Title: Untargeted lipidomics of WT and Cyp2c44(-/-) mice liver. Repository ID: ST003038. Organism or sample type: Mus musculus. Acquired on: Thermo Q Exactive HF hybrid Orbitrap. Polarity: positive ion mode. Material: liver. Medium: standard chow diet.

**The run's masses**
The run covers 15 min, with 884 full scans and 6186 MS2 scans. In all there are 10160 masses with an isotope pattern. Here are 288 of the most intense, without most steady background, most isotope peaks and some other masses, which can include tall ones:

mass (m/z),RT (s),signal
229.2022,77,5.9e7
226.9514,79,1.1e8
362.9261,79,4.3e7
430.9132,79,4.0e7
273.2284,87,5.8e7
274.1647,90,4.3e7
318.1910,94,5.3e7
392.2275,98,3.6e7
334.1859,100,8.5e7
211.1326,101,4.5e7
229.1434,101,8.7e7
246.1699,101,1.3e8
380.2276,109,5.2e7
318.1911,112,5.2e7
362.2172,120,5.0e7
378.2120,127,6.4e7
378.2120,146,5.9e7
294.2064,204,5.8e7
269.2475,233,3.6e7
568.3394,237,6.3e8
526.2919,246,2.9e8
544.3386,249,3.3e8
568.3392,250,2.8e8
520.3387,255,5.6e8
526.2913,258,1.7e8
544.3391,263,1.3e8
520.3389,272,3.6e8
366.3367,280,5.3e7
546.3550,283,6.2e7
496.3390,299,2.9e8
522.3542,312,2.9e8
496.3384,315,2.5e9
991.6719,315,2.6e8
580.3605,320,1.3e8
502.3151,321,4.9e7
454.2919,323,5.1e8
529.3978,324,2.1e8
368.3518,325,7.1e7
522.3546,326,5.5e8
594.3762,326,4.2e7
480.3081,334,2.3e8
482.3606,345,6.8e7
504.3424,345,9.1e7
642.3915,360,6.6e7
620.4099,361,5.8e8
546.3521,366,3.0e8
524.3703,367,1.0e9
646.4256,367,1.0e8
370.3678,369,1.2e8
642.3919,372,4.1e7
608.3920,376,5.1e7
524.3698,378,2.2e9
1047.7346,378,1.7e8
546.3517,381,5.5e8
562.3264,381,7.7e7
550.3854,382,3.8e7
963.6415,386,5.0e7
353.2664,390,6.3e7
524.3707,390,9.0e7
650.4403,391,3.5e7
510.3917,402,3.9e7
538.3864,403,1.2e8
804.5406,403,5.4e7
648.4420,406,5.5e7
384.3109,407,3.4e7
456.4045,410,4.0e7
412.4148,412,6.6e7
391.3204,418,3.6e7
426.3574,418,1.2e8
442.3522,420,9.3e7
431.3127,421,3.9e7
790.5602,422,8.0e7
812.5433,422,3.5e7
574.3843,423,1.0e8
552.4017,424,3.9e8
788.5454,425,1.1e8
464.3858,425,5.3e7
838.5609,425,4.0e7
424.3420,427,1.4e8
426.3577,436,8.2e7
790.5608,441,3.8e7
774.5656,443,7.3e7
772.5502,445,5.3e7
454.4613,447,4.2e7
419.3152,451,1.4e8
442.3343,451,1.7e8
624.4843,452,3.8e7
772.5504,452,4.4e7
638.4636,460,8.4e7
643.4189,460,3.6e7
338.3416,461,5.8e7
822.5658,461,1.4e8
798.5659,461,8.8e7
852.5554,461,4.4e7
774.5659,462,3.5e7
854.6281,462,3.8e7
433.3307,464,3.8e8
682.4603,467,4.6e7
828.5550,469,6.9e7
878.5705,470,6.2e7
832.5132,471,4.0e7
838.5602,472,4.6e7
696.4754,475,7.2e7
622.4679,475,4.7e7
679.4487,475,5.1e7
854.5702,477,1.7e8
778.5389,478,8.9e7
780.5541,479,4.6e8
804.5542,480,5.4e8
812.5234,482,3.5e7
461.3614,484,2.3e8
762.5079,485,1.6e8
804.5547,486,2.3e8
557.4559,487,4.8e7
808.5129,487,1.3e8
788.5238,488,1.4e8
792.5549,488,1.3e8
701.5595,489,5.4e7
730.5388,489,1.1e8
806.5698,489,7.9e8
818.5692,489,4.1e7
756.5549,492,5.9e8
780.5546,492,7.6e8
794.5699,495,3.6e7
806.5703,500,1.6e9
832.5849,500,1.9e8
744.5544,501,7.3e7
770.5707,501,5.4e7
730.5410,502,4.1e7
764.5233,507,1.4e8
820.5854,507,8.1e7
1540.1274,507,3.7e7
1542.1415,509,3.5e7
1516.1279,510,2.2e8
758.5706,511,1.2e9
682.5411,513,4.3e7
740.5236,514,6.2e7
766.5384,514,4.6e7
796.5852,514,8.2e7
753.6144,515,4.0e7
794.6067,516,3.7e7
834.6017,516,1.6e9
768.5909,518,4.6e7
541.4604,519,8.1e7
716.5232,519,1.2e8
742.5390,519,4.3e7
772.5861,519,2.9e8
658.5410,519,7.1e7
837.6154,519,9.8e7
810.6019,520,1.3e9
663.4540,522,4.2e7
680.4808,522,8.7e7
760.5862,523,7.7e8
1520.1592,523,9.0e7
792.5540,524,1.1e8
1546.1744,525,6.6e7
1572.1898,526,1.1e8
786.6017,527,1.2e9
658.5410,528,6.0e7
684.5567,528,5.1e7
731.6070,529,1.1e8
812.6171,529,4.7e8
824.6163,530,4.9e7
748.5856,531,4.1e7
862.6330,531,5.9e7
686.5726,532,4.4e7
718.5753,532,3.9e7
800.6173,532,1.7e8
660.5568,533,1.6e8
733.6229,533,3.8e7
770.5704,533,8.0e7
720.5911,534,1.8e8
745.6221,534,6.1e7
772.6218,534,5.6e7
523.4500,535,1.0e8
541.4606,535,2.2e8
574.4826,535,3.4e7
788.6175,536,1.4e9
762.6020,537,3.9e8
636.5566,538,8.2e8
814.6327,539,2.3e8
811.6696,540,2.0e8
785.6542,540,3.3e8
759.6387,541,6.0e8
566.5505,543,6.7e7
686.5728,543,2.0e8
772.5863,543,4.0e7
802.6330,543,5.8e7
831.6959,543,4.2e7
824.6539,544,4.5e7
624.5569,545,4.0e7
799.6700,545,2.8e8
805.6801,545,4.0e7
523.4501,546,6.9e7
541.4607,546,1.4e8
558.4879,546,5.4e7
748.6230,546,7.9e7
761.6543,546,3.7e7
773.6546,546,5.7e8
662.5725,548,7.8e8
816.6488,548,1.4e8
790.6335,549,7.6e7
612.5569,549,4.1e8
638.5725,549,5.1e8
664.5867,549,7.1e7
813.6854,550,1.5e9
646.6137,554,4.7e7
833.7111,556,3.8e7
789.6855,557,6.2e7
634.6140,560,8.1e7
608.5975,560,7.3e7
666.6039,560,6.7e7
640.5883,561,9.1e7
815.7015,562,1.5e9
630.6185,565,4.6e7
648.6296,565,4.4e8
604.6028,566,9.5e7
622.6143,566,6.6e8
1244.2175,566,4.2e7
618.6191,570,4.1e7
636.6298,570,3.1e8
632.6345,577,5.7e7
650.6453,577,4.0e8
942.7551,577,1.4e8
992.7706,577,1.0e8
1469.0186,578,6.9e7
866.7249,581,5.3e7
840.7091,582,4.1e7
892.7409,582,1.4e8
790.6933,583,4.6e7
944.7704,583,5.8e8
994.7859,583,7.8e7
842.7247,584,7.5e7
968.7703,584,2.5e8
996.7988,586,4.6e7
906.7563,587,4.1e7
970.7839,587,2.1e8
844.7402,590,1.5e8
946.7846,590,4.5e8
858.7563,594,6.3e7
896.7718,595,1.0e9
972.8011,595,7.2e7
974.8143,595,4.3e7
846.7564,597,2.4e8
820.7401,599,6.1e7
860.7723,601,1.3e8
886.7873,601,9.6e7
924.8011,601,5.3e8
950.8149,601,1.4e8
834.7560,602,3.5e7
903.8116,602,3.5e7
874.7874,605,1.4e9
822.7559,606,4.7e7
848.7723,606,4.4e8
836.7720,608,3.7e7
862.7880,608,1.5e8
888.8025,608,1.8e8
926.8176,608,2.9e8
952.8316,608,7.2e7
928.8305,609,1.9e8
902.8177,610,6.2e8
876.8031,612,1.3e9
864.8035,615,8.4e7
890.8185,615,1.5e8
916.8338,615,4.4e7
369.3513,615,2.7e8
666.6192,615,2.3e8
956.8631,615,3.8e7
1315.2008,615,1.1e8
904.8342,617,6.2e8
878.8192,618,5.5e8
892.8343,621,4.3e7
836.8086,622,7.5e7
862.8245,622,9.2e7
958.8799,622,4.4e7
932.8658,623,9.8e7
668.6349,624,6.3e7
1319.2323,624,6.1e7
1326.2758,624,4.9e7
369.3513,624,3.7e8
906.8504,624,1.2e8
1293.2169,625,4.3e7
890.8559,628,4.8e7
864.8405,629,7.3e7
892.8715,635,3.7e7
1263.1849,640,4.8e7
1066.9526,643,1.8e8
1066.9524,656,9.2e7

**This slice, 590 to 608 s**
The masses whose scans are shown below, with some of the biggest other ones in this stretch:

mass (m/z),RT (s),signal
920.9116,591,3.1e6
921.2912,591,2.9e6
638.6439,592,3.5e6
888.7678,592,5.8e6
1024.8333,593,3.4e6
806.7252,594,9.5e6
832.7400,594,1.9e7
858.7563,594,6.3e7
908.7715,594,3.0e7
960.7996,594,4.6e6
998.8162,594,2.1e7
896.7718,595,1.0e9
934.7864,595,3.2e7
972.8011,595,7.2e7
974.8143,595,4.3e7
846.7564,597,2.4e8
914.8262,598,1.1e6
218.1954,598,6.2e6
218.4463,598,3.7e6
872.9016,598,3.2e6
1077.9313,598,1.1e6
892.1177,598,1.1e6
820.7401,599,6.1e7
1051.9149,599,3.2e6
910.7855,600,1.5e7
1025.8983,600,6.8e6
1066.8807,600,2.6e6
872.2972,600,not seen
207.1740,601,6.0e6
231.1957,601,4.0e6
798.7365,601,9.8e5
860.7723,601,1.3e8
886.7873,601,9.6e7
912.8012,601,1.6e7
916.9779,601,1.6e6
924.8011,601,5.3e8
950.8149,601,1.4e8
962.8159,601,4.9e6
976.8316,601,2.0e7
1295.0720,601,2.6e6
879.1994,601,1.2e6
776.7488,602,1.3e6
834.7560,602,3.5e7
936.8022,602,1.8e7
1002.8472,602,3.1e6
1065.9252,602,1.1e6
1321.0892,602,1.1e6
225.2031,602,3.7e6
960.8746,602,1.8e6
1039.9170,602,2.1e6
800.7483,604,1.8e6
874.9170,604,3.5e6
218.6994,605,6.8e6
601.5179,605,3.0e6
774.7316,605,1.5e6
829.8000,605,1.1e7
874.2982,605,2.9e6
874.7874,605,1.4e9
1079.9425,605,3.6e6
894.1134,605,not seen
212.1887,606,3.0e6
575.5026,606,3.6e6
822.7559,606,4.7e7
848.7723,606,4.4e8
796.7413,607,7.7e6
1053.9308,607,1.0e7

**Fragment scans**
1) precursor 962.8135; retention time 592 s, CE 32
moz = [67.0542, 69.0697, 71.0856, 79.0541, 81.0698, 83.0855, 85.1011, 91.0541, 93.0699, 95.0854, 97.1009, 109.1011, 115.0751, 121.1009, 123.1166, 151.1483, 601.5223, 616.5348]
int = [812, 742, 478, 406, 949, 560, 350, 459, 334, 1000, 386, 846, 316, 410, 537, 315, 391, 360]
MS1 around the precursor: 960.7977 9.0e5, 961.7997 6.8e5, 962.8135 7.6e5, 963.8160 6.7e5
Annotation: Ion formula C62H108NO6+; adduct and structure open. Estimated probability 0.98.
Assigned peaks: m/z 67.0542 C5H7+; m/z 69.0697 C5H9+; m/z 71.0856 C5H11+; m/z 79.0541 C6H7+; m/z 81.0698 C6H9+; m/z 83.0855 C6H11+; m/z 85.1011 C6H13+; m/z 91.0541 C7H7+; m/z 93.0699 C7H9+; m/z 95.0854 C7H11+; m/z 97.1009 C7H13+; m/z 109.1011 C8H13+; m/z 115.0751 C6H11O2+; m/z 151.1483 C11H19+; m/z 601.5223 C42H67NO+•

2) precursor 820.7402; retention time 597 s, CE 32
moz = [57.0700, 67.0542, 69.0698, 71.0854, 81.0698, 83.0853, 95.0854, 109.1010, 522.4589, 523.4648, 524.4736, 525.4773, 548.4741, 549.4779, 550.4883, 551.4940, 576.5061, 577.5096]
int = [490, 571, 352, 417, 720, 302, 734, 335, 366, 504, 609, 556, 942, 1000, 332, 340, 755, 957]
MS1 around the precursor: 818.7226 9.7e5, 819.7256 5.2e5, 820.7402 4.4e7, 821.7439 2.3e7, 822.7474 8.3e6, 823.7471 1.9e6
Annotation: Best ion formula, uncertain: C51H98NO6+.

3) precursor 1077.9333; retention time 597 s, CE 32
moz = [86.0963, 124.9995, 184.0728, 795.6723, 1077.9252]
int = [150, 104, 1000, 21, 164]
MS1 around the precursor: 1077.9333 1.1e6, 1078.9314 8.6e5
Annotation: Best ion formula, uncertain: C65H126N2O7P+. Estimated probability 0.64.
Assigned peaks: m/z 86.0963 C5H12N+; m/z 124.9995 C2H6O4P+; m/z 184.0728 C5H15NO4P+; m/z 1077.9252 precursor

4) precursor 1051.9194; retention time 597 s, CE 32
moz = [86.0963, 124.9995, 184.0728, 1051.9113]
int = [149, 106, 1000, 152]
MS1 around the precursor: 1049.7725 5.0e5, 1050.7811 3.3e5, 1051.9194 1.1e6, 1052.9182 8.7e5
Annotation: Likely formula C63H120NO7P ([M+NH4]+, ion C63H124N2O7P+). Estimated probability 0.72.
Structure candidates for C63H123N2O7P [M+H]+, most likely first: CCCCCCCCC=CCCCCCCCCCCCCCC(=O)OC(C=CCCCCCCCCCCCCC)C(COP(=O)([O-])OCC[N+](C)(C)C)NC(=O)CCCCCCCCCCCCCCC, p=0.06; CCCCCCCCC=CCCCCCCCCCCCC(=O)OC(C=CCCCCCCCCCCCCC)C(COP(=O)([O-])OCC[N+](C)(C)C)NC(=O)CCCCCCCCCCCCCCCCC, p=0.04; not listed, p=0.90
Assigned peaks: m/z 86.0963 C5H12N+; m/z 124.9995 C2H6O4P+; m/z 184.0728 C5H15NO4P+; m/z 1051.9113 precursor

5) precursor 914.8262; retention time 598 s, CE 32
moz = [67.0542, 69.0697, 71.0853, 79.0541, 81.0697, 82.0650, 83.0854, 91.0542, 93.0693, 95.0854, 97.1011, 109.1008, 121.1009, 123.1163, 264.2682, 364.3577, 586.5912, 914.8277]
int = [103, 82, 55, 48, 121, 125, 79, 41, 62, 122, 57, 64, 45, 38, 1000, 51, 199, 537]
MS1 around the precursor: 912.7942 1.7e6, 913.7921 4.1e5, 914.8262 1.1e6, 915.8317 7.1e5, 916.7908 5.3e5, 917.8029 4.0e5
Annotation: Fragments with one fitting formula: 109.1008 C8H13+, 97.1011 C7H13+, 95.0854 C7H11+, 93.0693 C7H9+, 83.0854 C6H11+, 82.0650 C5H8N+, 81.0697 C6H9+, 71.0853 C5H11+, 69.0697 C5H9+, 67.0542 C5H7+.

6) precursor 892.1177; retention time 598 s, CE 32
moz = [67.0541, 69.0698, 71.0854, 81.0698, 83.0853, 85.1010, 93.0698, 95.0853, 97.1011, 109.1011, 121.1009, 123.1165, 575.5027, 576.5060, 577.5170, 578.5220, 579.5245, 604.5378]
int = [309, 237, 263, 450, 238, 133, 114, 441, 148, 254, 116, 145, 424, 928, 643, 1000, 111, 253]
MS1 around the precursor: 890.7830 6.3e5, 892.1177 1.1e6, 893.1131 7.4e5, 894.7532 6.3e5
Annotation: Fragments with one fitting formula: 109.1011 C8H13+, 97.1011 C7H13+, 95.0853 C7H11+, 93.0698 C7H9+, 85.1010 C6H13+, 83.0853 C6H11+, 81.0698 C6H9+, 71.0854 C5H11+, 69.0698 C5H9+, 67.0541 C5H7+.

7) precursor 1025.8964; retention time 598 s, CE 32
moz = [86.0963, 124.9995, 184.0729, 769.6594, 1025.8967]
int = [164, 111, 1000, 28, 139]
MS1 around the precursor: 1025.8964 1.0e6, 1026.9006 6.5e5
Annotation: [M+H]+ of C61H121N2O7P; a weak lead is CCCCCCCCCCCCC=CC(OC(=O)CCCCCCCCCCCCCCCCCCCCC)C(COP(=O)(O)OCC[N+](C)(C)C)NC(=O)CCCCCCCCCCCCCCCC or something close to it. Estimated probability 0.51.
Assigned peaks: m/z 86.0963 C5H12N+; m/z 124.9995 C2H6O4P+; m/z 184.0729 C5H15NO4P+; m/z 1025.8967 precursor

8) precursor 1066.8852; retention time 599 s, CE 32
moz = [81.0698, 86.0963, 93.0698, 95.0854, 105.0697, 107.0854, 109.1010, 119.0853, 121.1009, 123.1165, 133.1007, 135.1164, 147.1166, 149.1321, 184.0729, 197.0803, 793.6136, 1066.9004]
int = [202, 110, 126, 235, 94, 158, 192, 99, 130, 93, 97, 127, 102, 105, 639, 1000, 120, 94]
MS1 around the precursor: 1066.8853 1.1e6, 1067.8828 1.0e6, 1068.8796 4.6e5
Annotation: Fragments with one fitting formula: 149.1321 C11H17+, 147.1166 C11H15+, 135.1164 C10H15+, 133.1007 C10H13+, 119.0853 C9H11+, 109.1010 C8H13+, 107.0854 C8H11+, 105.0697 C8H9+, 95.0854 C7H11+, 93.0698 C7H9+, 86.0963 C5H12N+, 81.0698 C6H9+.

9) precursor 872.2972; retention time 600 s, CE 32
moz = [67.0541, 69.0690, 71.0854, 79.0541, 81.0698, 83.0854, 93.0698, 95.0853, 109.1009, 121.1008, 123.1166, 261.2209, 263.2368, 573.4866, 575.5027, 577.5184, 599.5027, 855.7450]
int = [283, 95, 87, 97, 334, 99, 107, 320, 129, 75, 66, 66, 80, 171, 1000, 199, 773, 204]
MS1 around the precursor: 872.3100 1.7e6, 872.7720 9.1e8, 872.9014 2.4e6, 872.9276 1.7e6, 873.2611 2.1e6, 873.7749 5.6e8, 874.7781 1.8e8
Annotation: Fragments with one fitting formula: 109.1009 C8H13+, 95.0853 C7H11+, 93.0698 C7H9+, 83.0854 C6H11+, 81.0698 C6H9+, 79.0541 C6H7+, 71.0854 C5H11+, 69.0690 C5H9+, 67.0541 C5H7+.

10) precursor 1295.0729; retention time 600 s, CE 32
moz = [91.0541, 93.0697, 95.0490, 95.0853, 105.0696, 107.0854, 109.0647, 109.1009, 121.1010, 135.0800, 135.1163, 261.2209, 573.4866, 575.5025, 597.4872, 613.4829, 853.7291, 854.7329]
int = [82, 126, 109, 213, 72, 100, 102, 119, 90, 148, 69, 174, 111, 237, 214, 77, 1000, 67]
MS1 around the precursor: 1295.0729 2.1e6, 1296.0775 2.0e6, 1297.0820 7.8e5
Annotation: Fragments with one fitting formula: 135.1163 C10H15+, 109.1009 C8H13+, 107.0854 C8H11+, 105.0696 C8H9+, 95.0853 C7H11+, 93.0697 C7H9+, 91.0541 C7H7+.

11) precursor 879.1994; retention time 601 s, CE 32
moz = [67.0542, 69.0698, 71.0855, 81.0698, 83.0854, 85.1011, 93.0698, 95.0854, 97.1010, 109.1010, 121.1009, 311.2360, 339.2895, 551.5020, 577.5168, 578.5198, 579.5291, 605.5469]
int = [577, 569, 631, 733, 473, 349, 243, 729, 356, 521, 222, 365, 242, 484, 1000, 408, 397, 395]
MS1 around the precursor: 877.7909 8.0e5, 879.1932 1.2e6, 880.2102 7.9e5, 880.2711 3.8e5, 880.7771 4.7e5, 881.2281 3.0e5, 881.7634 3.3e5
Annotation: Fragments with one fitting formula: 109.1010 C8H13+, 97.1010 C7H13+, 95.0854 C7H11+, 93.0698 C7H9+, 85.1011 C6H13+, 83.0854 C6H11+, 81.0698 C6H9+, 71.0855 C5H11+, 69.0698 C5H9+, 67.0542 C5H7+.

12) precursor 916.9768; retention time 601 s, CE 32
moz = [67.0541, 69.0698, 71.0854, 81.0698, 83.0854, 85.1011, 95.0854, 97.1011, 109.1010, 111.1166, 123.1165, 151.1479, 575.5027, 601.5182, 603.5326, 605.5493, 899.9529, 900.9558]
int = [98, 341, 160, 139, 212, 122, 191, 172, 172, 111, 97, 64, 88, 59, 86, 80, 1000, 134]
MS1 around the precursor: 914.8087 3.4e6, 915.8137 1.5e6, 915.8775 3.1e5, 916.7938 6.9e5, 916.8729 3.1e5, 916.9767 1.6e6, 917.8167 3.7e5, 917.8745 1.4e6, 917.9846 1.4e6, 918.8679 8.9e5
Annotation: Fragments with one fitting formula: 151.1479 C11H19+, 111.1166 C8H15+, 109.1010 C8H13+, 97.1011 C7H13+, 95.0854 C7H11+, 85.1011 C6H13+, 83.0854 C6H11+, 81.0698 C6H9+, 71.0854 C5H11+, 69.0698 C5H9+, 67.0541 C5H7+.

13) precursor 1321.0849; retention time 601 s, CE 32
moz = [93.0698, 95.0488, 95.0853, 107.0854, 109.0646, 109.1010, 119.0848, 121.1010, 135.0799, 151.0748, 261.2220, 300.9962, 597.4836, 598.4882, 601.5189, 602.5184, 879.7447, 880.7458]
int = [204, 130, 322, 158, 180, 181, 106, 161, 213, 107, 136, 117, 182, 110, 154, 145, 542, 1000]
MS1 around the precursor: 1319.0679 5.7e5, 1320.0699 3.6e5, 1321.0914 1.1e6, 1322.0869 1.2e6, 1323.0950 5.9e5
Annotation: Fragments with one fitting formula: 119.0848 C9H11+, 109.1010 C8H13+, 107.0854 C8H11+, 95.0853 C7H11+, 93.0698 C7H9+.

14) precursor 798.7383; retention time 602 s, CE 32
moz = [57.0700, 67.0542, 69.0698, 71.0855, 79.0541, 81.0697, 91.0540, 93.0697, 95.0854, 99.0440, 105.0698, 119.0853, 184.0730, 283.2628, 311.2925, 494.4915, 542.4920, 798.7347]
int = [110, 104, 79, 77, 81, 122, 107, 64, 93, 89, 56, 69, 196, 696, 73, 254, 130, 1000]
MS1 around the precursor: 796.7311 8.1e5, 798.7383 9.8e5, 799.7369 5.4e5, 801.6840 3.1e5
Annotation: Fragments with one fitting formula: 119.0853 C9H11+, 105.0698 C8H9+, 95.0854 C7H11+, 93.0697 C7H9+, 91.0540 C7H7+, 81.0697 C6H9+, 79.0541 C6H7+, 71.0855 C5H11+, 69.0698 C5H9+, 67.0542 C5H7+, 57.0700 C4H9+. Commonly read as 91.0540 (benzyl or tropylium), though other structures fit.

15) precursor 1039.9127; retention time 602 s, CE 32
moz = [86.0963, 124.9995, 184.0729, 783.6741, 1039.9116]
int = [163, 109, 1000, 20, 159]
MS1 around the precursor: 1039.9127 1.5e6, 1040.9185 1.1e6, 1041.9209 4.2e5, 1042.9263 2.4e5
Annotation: Best ion formula, uncertain: C62H124N2O7P+. Estimated probability 0.61.
Assigned peaks: m/z 86.0963 C5H12N+; m/z 124.9995 C2H6O4P+; m/z 184.0729 C5H15NO4P+; m/z 1039.9116 precursor

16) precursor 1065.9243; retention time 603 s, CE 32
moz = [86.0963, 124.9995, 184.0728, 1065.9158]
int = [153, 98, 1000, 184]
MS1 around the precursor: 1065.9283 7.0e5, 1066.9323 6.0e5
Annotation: [M+H]+ of C64H125N2O7P; a weak lead is CCCCCCCCC=CCCCCCCCCCCCCCC(=O)NC(COP(=O)(O)OCC[N+](C)(C)C)C(C=CCCCCCCCCCCCC)OC(=O)CCCCCCCCCCCCCCCCC or something close to it. Estimated probability 0.51.
Assigned peaks: m/z 86.0963 C5H12N+; m/z 124.9995 C2H6O4P+; m/z 184.0728 C5H15NO4P+; m/z 1065.9158 precursor

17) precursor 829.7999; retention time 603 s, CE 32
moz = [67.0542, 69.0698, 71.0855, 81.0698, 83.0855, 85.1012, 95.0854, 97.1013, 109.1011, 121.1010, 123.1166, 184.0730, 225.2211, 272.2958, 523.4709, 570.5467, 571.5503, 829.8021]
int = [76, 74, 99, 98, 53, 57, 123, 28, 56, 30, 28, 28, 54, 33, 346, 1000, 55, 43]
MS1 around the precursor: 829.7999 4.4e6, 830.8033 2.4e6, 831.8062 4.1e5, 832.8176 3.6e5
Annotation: Fragments with one fitting formula: 109.1011 C8H13+, 95.0854 C7H11+, 85.1012 C6H13+, 83.0855 C6H11+, 81.0698 C6H9+, 71.0855 C5H11+, 69.0698 C5H9+, 67.0542 C5H7+.

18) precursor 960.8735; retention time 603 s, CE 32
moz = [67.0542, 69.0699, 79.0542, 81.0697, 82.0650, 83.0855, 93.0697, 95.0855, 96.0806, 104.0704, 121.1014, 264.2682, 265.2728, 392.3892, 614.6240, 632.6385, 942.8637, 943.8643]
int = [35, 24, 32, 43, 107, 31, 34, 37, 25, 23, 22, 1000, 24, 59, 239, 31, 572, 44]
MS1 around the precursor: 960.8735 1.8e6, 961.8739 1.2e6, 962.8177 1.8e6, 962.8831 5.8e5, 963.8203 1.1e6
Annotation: Neutral losses: H2O to 942.8637. Fragments with one fitting formula: 82.0650 C5H8N+.

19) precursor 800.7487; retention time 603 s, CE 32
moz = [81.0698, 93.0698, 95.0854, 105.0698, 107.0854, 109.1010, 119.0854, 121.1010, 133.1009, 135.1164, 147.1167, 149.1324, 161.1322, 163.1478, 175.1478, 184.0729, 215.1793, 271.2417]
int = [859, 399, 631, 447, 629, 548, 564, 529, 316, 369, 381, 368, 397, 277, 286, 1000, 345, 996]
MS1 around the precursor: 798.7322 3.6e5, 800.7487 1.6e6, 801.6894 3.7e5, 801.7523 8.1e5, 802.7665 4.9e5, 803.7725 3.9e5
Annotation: Fragments with one fitting formula: 163.1478 C12H19+, 161.1322 C12H17+, 149.1324 C11H17+, 147.1167 C11H15+, 135.1164 C10H15+, 133.1009 C10H13+, 119.0854 C9H11+, 109.1010 C8H13+, 107.0854 C8H11+, 105.0698 C8H9+, 95.0854 C7H11+, 93.0698 C7H9+, 81.0698 C6H9+.

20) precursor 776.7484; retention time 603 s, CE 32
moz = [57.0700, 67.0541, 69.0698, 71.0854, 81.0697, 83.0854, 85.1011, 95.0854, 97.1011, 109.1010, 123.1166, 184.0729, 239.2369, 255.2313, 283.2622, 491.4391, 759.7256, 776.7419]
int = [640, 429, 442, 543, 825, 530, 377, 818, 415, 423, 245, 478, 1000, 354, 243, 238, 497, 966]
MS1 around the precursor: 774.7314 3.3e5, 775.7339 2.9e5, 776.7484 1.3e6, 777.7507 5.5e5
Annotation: Fragments with one fitting formula: 109.1010 C8H13+, 97.1011 C7H13+, 95.0854 C7H11+, 85.1011 C6H13+, 83.0854 C6H11+, 81.0697 C6H9+, 71.0854 C5H11+, 69.0698 C5H9+, 67.0541 C5H7+, 57.0700 C4H9+.

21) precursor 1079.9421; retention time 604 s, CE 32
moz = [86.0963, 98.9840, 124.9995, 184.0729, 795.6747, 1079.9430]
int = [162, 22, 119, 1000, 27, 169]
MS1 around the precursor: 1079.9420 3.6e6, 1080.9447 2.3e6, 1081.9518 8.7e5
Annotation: Best ion formula, uncertain: C65H128N2O7P+. Estimated probability 0.71.
Assigned peaks: m/z 86.0963 C5H12N+; m/z 124.9995 C2H6O4P+; m/z 184.0729 C5H15NO4P+; m/z 1079.9430 precursor

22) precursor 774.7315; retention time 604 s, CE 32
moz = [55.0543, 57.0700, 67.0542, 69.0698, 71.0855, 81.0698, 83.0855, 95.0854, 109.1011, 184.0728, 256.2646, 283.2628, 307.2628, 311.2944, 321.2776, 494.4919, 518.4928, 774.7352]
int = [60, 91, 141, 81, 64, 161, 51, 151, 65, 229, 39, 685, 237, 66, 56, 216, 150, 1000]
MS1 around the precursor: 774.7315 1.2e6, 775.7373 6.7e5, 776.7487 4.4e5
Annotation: Fragments with one fitting formula: 109.1011 C8H13+, 95.0854 C7H11+, 83.0855 C6H11+, 81.0698 C6H9+, 71.0855 C5H11+, 69.0698 C5H9+, 67.0542 C5H7+, 57.0700 C4H9+, 55.0543 C4H7+.

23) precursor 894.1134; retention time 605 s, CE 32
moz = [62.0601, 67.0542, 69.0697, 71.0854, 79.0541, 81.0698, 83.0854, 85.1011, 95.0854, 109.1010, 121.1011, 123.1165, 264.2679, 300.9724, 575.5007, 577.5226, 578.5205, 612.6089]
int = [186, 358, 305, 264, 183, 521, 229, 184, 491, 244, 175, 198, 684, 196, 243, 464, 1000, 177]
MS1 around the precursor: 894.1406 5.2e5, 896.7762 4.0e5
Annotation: Fragments with one fitting formula: 109.1010 C8H13+, 95.0854 C7H11+, 85.1011 C6H13+, 83.0854 C6H11+, 81.0698 C6H9+, 79.0541 C6H7+, 71.0854 C5H11+, 69.0697 C5H9+, 67.0542 C5H7+, 62.0601 C2H8NO+.

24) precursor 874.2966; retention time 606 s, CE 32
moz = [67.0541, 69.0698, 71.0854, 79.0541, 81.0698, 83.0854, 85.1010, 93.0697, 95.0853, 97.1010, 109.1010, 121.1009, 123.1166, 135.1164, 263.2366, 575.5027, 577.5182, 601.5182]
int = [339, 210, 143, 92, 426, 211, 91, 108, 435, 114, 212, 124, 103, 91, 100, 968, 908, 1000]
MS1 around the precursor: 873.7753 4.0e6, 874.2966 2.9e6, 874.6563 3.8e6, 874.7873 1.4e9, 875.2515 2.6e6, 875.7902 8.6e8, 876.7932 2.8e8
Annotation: Fragments with one fitting formula: 135.1164 C10H15+, 109.1010 C8H13+, 97.1010 C7H13+, 95.0853 C7H11+, 93.0697 C7H9+, 85.1010 C6H13+, 83.0854 C6H11+, 81.0698 C6H9+, 79.0541 C6H7+, 71.0854 C5H11+, 69.0698 C5H9+, 67.0541 C5H7+. The spectrum may be mixed.

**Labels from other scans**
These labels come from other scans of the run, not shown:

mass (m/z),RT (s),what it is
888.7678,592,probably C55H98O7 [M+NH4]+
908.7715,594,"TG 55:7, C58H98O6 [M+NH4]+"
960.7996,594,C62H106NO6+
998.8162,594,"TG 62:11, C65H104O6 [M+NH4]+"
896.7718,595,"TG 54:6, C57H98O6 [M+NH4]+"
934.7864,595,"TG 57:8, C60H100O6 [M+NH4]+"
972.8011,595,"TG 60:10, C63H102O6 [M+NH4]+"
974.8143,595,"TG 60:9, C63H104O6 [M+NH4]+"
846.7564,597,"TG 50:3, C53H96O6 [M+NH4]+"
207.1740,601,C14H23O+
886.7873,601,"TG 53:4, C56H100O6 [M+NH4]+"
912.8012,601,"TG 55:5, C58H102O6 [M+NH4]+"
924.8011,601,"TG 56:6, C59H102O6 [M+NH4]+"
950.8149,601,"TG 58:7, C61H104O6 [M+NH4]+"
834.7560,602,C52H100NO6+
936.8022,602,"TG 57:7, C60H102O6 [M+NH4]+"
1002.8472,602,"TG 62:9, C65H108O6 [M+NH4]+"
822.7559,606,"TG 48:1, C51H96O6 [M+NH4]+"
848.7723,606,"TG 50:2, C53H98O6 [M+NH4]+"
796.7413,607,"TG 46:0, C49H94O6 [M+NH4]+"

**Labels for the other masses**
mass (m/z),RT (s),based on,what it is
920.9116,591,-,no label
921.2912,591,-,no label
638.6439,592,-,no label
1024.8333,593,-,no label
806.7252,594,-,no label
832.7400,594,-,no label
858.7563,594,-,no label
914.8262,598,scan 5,no label
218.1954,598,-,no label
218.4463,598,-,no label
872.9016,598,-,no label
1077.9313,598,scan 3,tentatively C65H126N2O7P+
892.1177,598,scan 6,no label
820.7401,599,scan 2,tentatively C51H98NO6+
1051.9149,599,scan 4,probably C63H120NO7P [M+NH4]+
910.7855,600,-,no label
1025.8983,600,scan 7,"tentatively CCCCCCCCCCCCC=CC(OC(=O)CCCCCCCCCCCCCCCCCCCCC)C(COP(=O)(O)OCC[N+](C)(C)C)NC(=O)CCCCCCCCCCCCCCCC or an isomer, C61H121N2O7P [M+H]+"
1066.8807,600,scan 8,no label
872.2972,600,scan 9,no label
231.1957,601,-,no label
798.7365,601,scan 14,no label
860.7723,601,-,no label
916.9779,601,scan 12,no label
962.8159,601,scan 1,C62H108NO6+
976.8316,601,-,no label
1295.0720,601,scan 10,no label
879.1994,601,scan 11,no label
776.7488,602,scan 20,no label
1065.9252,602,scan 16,"tentatively CCCCCCCCC=CCCCCCCCCCCCCCC(=O)NC(COP(=O)(O)OCC[N+](C)(C)C)C(C=CCCCCCCCCCCCC)OC(=O)CCCCCCCCCCCCCCCCC or an isomer, C64H125N2O7P [M+H]+"
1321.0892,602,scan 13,no label
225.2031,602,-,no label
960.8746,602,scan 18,no label
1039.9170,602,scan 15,tentatively C62H124N2O7P+
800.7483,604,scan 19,no label
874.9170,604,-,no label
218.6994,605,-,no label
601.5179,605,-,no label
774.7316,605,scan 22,no label
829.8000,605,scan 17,no label
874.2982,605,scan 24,no label
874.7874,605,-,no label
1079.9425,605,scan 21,tentatively C65H128N2O7P+
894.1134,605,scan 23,no label
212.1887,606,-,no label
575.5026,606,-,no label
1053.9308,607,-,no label